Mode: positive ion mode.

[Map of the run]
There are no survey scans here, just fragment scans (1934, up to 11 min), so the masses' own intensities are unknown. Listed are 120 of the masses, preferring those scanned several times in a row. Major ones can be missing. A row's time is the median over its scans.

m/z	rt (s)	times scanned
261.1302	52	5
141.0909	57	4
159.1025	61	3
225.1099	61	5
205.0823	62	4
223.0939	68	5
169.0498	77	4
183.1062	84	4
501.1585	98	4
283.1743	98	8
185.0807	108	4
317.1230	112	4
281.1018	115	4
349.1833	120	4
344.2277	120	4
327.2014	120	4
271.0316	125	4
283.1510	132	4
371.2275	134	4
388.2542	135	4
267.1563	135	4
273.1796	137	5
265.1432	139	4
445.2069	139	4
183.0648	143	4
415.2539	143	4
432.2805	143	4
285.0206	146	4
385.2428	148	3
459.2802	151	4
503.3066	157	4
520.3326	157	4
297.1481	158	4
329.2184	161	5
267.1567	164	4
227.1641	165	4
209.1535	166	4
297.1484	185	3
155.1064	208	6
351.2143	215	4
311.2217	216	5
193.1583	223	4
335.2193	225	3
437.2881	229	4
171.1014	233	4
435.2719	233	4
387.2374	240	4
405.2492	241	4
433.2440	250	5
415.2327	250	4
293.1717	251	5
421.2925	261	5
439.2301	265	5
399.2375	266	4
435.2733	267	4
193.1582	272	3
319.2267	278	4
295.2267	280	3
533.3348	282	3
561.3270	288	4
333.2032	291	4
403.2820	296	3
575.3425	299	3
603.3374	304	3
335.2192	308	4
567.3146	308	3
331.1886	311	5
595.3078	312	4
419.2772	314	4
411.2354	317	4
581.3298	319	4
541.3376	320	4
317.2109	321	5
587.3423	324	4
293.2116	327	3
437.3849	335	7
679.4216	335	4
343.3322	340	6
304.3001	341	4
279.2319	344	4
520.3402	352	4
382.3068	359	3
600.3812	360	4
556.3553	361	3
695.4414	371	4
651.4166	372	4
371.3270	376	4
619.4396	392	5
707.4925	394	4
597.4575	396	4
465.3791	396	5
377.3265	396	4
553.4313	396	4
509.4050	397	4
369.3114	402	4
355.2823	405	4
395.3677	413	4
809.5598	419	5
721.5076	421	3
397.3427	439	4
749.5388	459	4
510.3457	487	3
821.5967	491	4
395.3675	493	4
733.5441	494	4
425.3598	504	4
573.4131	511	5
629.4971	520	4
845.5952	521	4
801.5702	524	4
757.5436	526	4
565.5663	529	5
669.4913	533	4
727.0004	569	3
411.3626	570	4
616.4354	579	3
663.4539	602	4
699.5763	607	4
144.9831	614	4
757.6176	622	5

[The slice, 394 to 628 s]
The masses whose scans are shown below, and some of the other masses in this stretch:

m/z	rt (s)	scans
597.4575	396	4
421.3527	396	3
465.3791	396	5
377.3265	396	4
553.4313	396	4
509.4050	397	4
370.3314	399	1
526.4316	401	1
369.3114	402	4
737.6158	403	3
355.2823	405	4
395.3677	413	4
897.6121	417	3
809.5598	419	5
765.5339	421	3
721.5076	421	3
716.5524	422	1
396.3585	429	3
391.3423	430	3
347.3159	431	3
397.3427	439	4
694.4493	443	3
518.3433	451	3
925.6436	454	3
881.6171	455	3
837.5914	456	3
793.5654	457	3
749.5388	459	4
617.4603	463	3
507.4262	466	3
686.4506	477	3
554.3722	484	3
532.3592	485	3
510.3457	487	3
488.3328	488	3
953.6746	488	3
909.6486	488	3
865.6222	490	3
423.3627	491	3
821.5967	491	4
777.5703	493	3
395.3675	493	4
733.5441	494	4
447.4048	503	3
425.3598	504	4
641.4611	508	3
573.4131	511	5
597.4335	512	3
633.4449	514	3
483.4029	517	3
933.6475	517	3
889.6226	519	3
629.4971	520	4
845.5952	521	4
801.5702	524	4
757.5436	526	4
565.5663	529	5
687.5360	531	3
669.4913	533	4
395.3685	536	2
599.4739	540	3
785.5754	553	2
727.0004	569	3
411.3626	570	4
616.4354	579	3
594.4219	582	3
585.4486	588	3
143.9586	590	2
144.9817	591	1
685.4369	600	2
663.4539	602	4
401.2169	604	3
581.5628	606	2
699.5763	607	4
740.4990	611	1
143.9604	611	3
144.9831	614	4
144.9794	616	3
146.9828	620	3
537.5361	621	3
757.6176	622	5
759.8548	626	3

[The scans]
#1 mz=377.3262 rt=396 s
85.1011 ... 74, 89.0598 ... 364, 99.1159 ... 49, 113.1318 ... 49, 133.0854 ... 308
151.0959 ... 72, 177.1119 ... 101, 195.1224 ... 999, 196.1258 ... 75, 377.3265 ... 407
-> Likely formula C21H44O5 ([M+H]+, ion C21H45O5+). (p = 0.99). Class: Organooxygen compounds.
Chance of each structure for C21H44O5 [M+H]+:
2-[2-[2-(2-tridecoxyethoxy)ethoxy]ethoxy]ethanol, CCCCCCCCCCCCCOCCOCCOCCOCCO: 0.43
2-[2-[2-[2-(11-methyldodecoxy)ethoxy]ethoxy]ethoxy]ethanol, CC(C)CCCCCCCCCCOCCOCCOCCOCCO: 0.05
not listed: 0.52
Fragment ions:
85.1011 C6H13+
99.1159 C7H15+
113.1318 C8H17+
151.0959 C6H15O4+
195.1224 C8H19O5+
377.3265 C21H45O5+ precursor

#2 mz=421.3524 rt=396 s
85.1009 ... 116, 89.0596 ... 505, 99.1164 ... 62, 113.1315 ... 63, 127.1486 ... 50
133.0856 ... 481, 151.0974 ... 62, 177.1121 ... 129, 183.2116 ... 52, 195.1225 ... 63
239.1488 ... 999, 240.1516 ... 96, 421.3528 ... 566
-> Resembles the [M+H]+ spectrum of Laureth-5 (CCCCCCCCCCCCOCCOCCOCCOCCOCCO, m/z 407.3367); the precursor differs by +CH2. Formula C23H48O6, [M+H]+. Suggests one more CH2 (methylated form or homolog). The link is tentative.
Fragment ions:
85.1009 C6H13+
99.1164 C7H15+
113.1315 C8H17+
127.1486 C9H19+
195.1225 C8H19O5+
239.1488 C10H23O6+
421.3528 C23H49O6+ precursor

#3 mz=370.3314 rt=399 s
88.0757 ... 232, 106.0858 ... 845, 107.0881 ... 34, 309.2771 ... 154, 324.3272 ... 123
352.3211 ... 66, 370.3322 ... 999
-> C22H43NO3, [M+H]+: FA 18:1 amide of diethanolamine or an isomer (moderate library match).
Fragment ions:
88.0757 C4H10NO+
106.0858 C4H12NO2+
309.2771 C20H37O2+ (loss of C2H7NO)
352.3211 C22H42NO2+ (loss of H2O)
370.3322 C22H44NO3+ precursor

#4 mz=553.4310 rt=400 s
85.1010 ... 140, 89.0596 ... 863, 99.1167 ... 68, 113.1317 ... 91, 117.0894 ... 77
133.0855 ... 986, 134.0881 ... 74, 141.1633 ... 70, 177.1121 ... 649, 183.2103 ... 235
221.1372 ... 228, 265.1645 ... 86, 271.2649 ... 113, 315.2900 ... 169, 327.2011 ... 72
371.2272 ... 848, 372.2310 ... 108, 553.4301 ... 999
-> Likely formula C29H60O9 ([M+H]+, ion C29H61O9+). (p = 0.98).
Chance of each structure for C29H60O9 [M+H]+:
CCCCCCCCCCCCCOCCOCCOCCOCCOCCOCCOCCOCCO: 0.36
CC(C)CCCCCCCCCCOCCOCCOCCOCCOCCOCCOCCOCCO: 0.05
not listed: 0.59
Fragment ions:
85.1010 C6H13+
89.0596 C4H9O2+
99.1167 C7H15+
113.1317 C8H17+
133.0855 C6H13O3+
141.1633 C10H21+
177.1121 C8H17O4+
183.2103 C13H27+
221.1372 C10H21O5+
265.1645 C12H25O6+
327.2011 C14H31O8+
371.2272 C16H35O9+
553.4301 C29H61O9+ precursor

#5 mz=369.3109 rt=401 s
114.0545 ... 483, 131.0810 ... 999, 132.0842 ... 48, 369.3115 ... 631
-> Ion formula probably C21H41N2O3+. (p = 0.79).
Fragment ions:
114.0545 C5H8NO2+
131.0810 C5H11N2O2+
369.3115 C21H41N2O3+ precursor

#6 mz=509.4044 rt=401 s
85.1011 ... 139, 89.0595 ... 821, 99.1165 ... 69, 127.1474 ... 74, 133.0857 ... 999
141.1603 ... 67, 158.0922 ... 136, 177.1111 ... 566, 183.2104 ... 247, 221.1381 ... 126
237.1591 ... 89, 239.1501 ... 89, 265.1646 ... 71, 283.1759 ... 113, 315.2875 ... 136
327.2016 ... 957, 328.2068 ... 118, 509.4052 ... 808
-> Likely formula C27H56O8 ([M+H]+, ion C27H57O8+). (p = 0.90).
Chance of each structure for C27H56O8 [M+H]+:
CCCCCCCCCCCCCOCCOCCOCCOCCOCCOCCOCCO: 0.27
CC(C)CCCCCCCCCCOCCOCCOCCOCCOCCOCCOCCO: 0.11
not listed: 0.62
Fragment ions:
85.1011 C6H13+
99.1165 C7H15+
127.1474 C9H19+
183.2104 C13H27+
265.1646 C12H25O6+
315.2875 C19H39O3+
509.4052 C27H57O8+ precursor

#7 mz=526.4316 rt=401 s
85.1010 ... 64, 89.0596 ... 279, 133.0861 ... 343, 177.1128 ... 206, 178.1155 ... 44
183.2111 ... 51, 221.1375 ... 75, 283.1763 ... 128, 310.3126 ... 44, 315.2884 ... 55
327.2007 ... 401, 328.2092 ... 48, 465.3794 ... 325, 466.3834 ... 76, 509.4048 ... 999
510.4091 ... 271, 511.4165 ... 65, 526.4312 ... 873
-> Appears at about the same time as scan 6, and the two masses fit one molecule, C27H56O8, as [M+H]+ there and [M+NH4]+ here. That would make the ion C27H60NO8+.
Chance of each structure for C27H56O8 [M+NH4]+:
CCCCCCCCCCCCCOCCOCCOCCOCCOCCOCCOCCO: 0.23
CC(C)CCCCCCCCCCOCCOCCOCCOCCOCCOCCOCCO: 0.16
not listed: 0.61
Fragment ions:
85.1010 C6H13+
183.2111 C13H27+
327.2007 C14H31O8+
509.4048 C27H57O8+ (loss of NH3)
526.4312 C27H60NO8+ precursor

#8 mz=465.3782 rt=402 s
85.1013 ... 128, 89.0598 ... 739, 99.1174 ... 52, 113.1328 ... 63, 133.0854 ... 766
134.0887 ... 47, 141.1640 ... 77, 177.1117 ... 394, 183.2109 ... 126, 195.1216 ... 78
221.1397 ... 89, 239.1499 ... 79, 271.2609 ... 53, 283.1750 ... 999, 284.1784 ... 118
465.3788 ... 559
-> Likely formula C25H52O7 ([M+H]+, ion C25H53O7+). (p = 0.99).
Chance of each structure for C25H52O7 [M+H]+:
CCCCCCCCCCCCCOCCOCCOCCOCCOCCOCCO: 0.34
CC(C)CCCCCCCCCCOCCOCCOCCOCCOCCOCCO: 0.13
not listed: 0.53
Fragment ions:
85.1013 C6H13+
99.1174 C7H15+
113.1328 C8H17+
141.1640 C10H21+
183.2109 C13H27+
195.1216 C8H19O5+
283.1750 C12H27O7+
465.3788 C25H53O7+ precursor

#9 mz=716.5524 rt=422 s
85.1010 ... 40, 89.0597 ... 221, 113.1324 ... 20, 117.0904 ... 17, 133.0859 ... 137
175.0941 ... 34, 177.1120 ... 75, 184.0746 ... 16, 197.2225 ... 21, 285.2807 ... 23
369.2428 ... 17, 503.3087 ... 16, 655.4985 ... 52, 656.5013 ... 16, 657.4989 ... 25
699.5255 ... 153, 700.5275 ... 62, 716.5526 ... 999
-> Likely formula C36H74O12 ([M+NH4]+, ion C36H78NO12+). (p = 0.93).
Chance of each structure for C36H74O12 [M+NH4]+:
CCCCCCCCCCCCCCOCCOCCOCCOCCOCCOCCOCCOCCOCCOCCOCCO: 0.45
not listed: 0.55
Fragment ions:
85.1010 C6H13+
89.0597 C4H9O2+
113.1324 C8H17+
117.0904 C6H13O2+
133.0859 C6H13O3+
177.1120 C8H17O4+
184.0746 C12H10NO+
655.4985 C34H71O11+ (loss of C2H7NO)
699.5255 C36H75O12+ (loss of NH3)
716.5526 C36H78NO12+ precursor

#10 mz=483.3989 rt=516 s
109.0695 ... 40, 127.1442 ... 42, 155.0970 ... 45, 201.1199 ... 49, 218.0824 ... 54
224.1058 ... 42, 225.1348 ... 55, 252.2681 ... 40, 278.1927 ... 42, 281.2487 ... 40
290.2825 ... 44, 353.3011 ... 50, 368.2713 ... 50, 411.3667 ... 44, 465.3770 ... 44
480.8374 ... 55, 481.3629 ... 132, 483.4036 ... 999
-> No confident formula. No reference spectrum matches.

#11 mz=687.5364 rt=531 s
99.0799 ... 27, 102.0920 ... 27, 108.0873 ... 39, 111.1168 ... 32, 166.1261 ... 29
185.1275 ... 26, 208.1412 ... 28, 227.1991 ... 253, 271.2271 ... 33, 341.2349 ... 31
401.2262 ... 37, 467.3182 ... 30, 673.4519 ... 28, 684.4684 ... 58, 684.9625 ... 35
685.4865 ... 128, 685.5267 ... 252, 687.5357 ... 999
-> Low-mass fragments fit 111.1168 C8H15+, 99.0799 C6H11O+. No confident formula. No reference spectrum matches.

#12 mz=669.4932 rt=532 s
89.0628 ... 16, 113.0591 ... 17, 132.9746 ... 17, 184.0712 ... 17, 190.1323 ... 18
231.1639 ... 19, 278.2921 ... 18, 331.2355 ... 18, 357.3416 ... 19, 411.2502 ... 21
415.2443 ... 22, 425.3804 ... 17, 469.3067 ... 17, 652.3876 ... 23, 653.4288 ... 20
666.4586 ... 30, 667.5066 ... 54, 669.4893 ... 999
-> Low-mass fragments fit 113.0591 C6H9O2+. No confident formula. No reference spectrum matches.

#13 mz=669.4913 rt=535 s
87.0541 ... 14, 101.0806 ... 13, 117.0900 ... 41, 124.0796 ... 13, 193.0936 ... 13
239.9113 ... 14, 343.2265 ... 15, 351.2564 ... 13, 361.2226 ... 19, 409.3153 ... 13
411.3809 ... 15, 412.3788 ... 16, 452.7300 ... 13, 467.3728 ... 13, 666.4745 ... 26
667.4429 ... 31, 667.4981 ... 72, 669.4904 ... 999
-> No confident formula. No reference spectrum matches.

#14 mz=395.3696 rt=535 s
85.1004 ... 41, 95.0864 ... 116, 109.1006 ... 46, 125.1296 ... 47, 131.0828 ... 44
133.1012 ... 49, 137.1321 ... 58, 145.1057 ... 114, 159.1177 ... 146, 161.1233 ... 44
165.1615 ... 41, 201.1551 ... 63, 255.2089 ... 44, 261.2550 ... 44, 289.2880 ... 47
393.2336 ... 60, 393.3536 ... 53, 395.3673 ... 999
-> Low-mass fragments fit 137.1321 C10H17+, 133.1012 C10H13+, 109.1006 C8H13+. No confident formula. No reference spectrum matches.

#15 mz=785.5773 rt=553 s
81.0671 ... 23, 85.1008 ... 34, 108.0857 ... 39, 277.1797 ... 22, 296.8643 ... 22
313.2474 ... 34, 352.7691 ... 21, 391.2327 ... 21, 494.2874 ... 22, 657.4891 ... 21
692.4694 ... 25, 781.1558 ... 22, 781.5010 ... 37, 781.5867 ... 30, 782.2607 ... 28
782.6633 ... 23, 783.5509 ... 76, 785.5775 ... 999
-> Low-mass fragments fit 85.1008 C6H13+. No confident formula. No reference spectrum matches.

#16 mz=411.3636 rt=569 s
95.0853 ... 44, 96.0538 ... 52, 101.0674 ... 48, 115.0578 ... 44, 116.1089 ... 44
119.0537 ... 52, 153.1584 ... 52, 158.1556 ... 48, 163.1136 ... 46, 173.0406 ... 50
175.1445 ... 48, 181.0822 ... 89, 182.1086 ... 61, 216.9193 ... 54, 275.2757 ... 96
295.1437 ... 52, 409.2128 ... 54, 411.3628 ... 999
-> Ion formula probably C29H47O+. This scan alone may not settle the call.

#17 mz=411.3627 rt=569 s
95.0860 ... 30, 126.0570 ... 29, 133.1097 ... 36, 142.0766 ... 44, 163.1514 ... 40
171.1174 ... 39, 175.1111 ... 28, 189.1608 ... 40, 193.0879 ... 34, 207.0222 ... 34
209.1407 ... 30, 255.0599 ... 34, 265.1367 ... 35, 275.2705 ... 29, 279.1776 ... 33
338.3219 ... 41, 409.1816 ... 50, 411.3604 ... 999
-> Ion formula probably C29H47O+. This scan alone may not settle the call.

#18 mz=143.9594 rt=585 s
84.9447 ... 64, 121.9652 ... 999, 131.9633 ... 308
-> Reads as inorganic or metal-containing ion. This scan alone may not settle the call. (p = 0.73)

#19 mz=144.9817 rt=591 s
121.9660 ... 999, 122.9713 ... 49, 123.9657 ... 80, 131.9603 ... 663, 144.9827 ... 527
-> Reads as inorganic or metal-containing ion. (p = 0.80)

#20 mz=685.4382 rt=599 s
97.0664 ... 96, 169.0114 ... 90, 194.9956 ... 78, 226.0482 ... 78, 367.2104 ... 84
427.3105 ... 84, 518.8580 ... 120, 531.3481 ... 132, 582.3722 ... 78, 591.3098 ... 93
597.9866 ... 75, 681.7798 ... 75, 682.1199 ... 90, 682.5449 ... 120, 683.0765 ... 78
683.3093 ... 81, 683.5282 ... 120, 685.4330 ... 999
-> Ion formula probably C42H63NaO4P+. This ion alone may not settle the call.

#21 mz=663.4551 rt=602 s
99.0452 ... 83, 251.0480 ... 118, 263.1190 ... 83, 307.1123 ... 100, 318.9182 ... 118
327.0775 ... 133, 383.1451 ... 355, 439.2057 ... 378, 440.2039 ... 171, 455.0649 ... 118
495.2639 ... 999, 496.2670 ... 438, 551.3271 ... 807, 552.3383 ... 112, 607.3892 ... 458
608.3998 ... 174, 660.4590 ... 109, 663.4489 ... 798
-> [M+H]+ of C42H63O4P, probably Tris(2,4-di-tert-butylphenyl)phosphate, CC(C)(C)c1ccc(OP(=O)(Oc2ccc(C(C)(C)C)cc2C(C)(C)C)Oc2ccc(C(C)(C)C)cc2C(C)(C)C)c(C(C)(C)C)c1. (p = 0.78).
Chance of each structure for C42H63O4P [M+H]+:
Tris(2,4-di-tert-butylphenyl)phosphate, CC(C)(C)c1ccc(OP(=O)(Oc2ccc(C(C)(C)C)cc2C(C)(C)C)Oc2ccc(C(C)(C)C)cc2C(C)(C)C)c(C(C)(C)C)c1: 0.78
not listed: 0.22
Fragment ions:
327.0775 C18H16O4P+
495.2639 C30H40O4P+
551.3271 C34H48O4P+
607.3892 C38H56O4P+ (loss of C4H8)
663.4489 C42H64O4P+ precursor

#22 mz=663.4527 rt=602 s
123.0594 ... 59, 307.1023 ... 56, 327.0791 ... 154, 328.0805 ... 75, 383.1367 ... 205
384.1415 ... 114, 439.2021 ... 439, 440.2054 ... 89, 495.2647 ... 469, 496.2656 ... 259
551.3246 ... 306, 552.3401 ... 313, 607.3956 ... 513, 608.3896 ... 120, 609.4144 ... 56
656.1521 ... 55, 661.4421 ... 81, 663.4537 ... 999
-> Ion formula C42H64O4P+; adduct and structure open. This scan alone may not settle the call.

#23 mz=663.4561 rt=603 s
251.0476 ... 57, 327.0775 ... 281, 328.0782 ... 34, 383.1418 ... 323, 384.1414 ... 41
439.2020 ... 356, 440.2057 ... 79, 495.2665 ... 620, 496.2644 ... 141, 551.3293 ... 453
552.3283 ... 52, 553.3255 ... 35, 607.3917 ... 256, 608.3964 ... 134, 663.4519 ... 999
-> Ion formula C42H64O4P+; adduct and structure open.

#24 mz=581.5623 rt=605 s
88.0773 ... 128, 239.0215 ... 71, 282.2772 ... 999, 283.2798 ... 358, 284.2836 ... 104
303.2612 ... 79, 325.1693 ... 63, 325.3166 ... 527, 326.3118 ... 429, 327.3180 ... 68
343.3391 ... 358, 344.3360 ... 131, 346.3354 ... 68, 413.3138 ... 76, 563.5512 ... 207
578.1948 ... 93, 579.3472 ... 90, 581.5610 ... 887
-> Ion formula probably C36H73N2O3+.

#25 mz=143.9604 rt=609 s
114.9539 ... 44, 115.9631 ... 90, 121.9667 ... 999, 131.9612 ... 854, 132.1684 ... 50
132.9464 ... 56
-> Reads as inorganic or metal-containing ion. (p = 0.80)

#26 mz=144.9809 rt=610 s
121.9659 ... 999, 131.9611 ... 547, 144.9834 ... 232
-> Reads as inorganic or metal-containing ion. (p = 0.80)

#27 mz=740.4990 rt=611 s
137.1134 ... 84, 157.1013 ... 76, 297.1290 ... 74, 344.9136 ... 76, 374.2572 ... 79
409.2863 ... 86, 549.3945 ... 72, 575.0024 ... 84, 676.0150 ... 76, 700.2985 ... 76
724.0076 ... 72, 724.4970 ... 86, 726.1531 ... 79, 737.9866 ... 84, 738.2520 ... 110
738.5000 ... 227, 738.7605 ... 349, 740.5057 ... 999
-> No confident formula. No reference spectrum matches.

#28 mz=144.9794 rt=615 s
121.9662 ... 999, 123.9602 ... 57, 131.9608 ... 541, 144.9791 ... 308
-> Reads as inorganic or metal-containing ion. This scan alone may not settle the call. (p = 0.73)

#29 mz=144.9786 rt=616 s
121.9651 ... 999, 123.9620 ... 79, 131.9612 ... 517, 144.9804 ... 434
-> Reads as inorganic or metal-containing ion. (p = 0.80)

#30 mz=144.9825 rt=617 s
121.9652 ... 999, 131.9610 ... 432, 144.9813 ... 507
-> Reads as inorganic or metal-containing ion. (p = 0.80)

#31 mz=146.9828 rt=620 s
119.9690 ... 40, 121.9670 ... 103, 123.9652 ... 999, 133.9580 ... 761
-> Reads as inorganic or metal-containing ion. (p = 0.80)

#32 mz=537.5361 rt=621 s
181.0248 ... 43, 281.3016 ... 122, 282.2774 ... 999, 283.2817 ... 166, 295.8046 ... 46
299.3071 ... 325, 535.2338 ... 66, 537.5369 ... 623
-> Ion formula probably C34H69N2O2+. This scan alone may not settle the call. (p = 0.90).
Chance of each structure for C34H68N2O2 [M+H]+:
N-[2-(hexadecanoylamino)ethyl]hexadecanamide, CCCCCCCCCCCCCCCC(=O)NCCNC(=O)CCCCCCCCCCCCCCC: 0.31
2-hexyl-N-[2-(2-hexyldecanoylamino)ethyl]decanamide, CCCCCCCCC(CCCCCC)C(=O)NCCNC(=O)C(CCCCCC)CCCCCCCC: 0.06
not listed: 0.63
Fragment ions:
282.2774 C18H36NO+
537.5369 C34H69N2O2+ precursor

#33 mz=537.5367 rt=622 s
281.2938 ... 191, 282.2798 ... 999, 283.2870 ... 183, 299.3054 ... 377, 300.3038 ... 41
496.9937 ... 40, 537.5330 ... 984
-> Ion formula C34H69N2O2+; adduct and structure open. This scan alone may not settle the call.

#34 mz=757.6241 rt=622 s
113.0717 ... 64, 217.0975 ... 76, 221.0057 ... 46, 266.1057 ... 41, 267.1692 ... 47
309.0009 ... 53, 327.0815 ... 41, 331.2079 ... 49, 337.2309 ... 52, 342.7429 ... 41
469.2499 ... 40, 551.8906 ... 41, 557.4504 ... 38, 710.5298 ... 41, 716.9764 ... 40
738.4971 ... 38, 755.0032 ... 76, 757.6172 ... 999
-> Ion formula probably C43H86N2O6P+. This scan alone may not settle the call.

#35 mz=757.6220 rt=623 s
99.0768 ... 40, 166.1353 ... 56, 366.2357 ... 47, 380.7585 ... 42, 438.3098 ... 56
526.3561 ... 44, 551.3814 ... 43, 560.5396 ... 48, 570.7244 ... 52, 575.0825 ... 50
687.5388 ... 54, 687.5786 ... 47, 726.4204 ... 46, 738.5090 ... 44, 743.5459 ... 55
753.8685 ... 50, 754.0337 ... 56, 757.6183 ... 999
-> Probably SM 38:2;O2, C43H85N2O6P, as [M+H]+.

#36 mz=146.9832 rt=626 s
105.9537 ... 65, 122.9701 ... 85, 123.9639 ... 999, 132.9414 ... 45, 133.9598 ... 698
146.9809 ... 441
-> Reads as inorganic or metal-containing ion. (p = 0.80)

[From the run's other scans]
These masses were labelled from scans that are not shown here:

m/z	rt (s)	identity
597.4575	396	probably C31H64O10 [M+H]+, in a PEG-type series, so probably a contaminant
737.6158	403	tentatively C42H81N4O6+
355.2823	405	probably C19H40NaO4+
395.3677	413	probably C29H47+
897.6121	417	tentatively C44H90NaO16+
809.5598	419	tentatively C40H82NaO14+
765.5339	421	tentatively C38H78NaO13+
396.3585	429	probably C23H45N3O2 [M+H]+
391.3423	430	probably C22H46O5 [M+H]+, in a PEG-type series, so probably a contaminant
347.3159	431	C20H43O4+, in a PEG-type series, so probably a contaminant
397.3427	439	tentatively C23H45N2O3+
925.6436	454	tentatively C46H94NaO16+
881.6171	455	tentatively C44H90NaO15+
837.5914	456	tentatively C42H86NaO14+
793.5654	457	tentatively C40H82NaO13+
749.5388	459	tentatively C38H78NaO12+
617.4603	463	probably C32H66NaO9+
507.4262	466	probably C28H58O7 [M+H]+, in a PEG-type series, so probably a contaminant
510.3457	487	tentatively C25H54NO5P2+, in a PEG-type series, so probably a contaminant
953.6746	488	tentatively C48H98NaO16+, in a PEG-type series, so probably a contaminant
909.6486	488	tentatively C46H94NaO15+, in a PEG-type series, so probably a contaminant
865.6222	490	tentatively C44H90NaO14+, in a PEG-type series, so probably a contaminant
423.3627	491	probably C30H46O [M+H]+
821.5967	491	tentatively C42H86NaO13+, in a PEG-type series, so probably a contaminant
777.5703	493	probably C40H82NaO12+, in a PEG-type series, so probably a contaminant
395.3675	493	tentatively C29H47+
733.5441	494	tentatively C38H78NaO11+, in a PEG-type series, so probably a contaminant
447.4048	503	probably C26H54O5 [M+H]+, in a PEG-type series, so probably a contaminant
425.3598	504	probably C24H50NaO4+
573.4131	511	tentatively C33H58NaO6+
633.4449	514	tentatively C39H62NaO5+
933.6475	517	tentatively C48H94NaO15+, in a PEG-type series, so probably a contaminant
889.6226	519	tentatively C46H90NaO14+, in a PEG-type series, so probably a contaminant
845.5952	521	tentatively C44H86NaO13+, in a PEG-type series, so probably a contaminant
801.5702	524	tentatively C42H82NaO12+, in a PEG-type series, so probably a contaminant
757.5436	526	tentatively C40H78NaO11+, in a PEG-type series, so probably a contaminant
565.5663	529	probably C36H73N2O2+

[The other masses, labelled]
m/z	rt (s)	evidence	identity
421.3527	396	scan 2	probably C23H48O6 [M+H]+, in a PEG-type series, so probably a contaminant
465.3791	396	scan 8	probably C25H52O7 [M+H]+, in a PEG-type series, so probably a contaminant
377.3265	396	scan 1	probably C21H44O5 [M+H]+, in a PEG-type series, so probably a contaminant
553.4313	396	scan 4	probably C29H60O9 [M+H]+, in a PEG-type series, so probably a contaminant
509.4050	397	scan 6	probably C27H56O8 [M+H]+, in a PEG-type series, so probably a contaminant
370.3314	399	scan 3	tentatively FA 18:1 amide of diethanolamine or an isomer, C22H43NO3 [M+H]+, usually a lab contaminant
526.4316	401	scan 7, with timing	probably [M+NH4]+ of the molecule that gives 509.4050 (C27H56O8), in a PEG-type series, so probably a contaminant
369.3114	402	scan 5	tentatively C21H41N2O3+
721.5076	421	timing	probably [M+Na]+ of the molecule that gives 716.5524 (C36H74O12)
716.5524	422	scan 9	probably C36H74O12 [M+NH4]+
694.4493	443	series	likely a PEG-type polymer or detergent, in a series 44.026 Da apart in neutral mass
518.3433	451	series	likely a PEG-type polymer or detergent, in a series 44.026 Da apart in neutral mass
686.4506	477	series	likely a PEG-type polymer or detergent, in a series 44.026 Da apart in neutral mass
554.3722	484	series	likely a PEG-type polymer or detergent, in a series 44.026 Da apart in neutral mass
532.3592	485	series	likely a PEG-type polymer or detergent, in a series 44.026 Da apart in neutral mass
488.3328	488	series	likely a PEG-type polymer or detergent, in a series 44.026 Da apart in neutral mass
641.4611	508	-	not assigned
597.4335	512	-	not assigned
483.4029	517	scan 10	not assigned
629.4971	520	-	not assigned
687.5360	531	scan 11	not assigned
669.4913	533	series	likely a PEG-type polymer or detergent, in a series 44.026 Da apart in neutral mass
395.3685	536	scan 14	not assigned
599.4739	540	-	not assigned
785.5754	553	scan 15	not assigned
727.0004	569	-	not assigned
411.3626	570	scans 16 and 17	tentatively C29H47O+
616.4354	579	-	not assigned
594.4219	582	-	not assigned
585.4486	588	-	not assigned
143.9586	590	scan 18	probably an inorganic or metal-containing ion
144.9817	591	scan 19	probably an inorganic or metal-containing ion
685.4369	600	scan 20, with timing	probably [M+Na]+ of the molecule that gives 663.4539 (likely Tris(2,4-di-tert-butylphenyl)phosphate), usually a lab contaminant
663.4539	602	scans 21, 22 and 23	likely Tris(2,4-di-tert-butylphenyl)phosphate, C42H63O4P [M+H]+, usually a lab contaminant
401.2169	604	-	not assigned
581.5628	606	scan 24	tentatively C36H73N2O3+
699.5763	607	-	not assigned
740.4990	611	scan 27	not assigned
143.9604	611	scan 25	probably an inorganic or metal-containing ion
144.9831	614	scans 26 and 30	probably an inorganic or metal-containing ion
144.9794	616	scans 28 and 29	probably an inorganic or metal-containing ion
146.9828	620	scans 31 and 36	probably an inorganic or metal-containing ion
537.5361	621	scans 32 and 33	tentatively C34H69N2O2+
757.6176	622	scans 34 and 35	likely SM 38:2;O2, C43H85N2O6P [M+H]+
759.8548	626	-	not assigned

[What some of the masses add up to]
- At 397 s, 2 masses probably come from one molecule, C27H56O8, in a PEG-type series, so probably a contaminant: 509.4050 [M+H]+ and 526.4316 [M+NH4]+.
- At 422 s, 2 masses probably come from one molecule, C36H74O12: 716.5524 [M+NH4]+ and 721.5076 [M+Na]+.
- At 602 s, 2 masses probably come from one molecule, likely Tris(2,4-di-tert-butylphenyl)phosphate (C42H63O4P), usually a lab contaminant: 663.4539 [M+H]+ and 685.4369 [M+Na]+.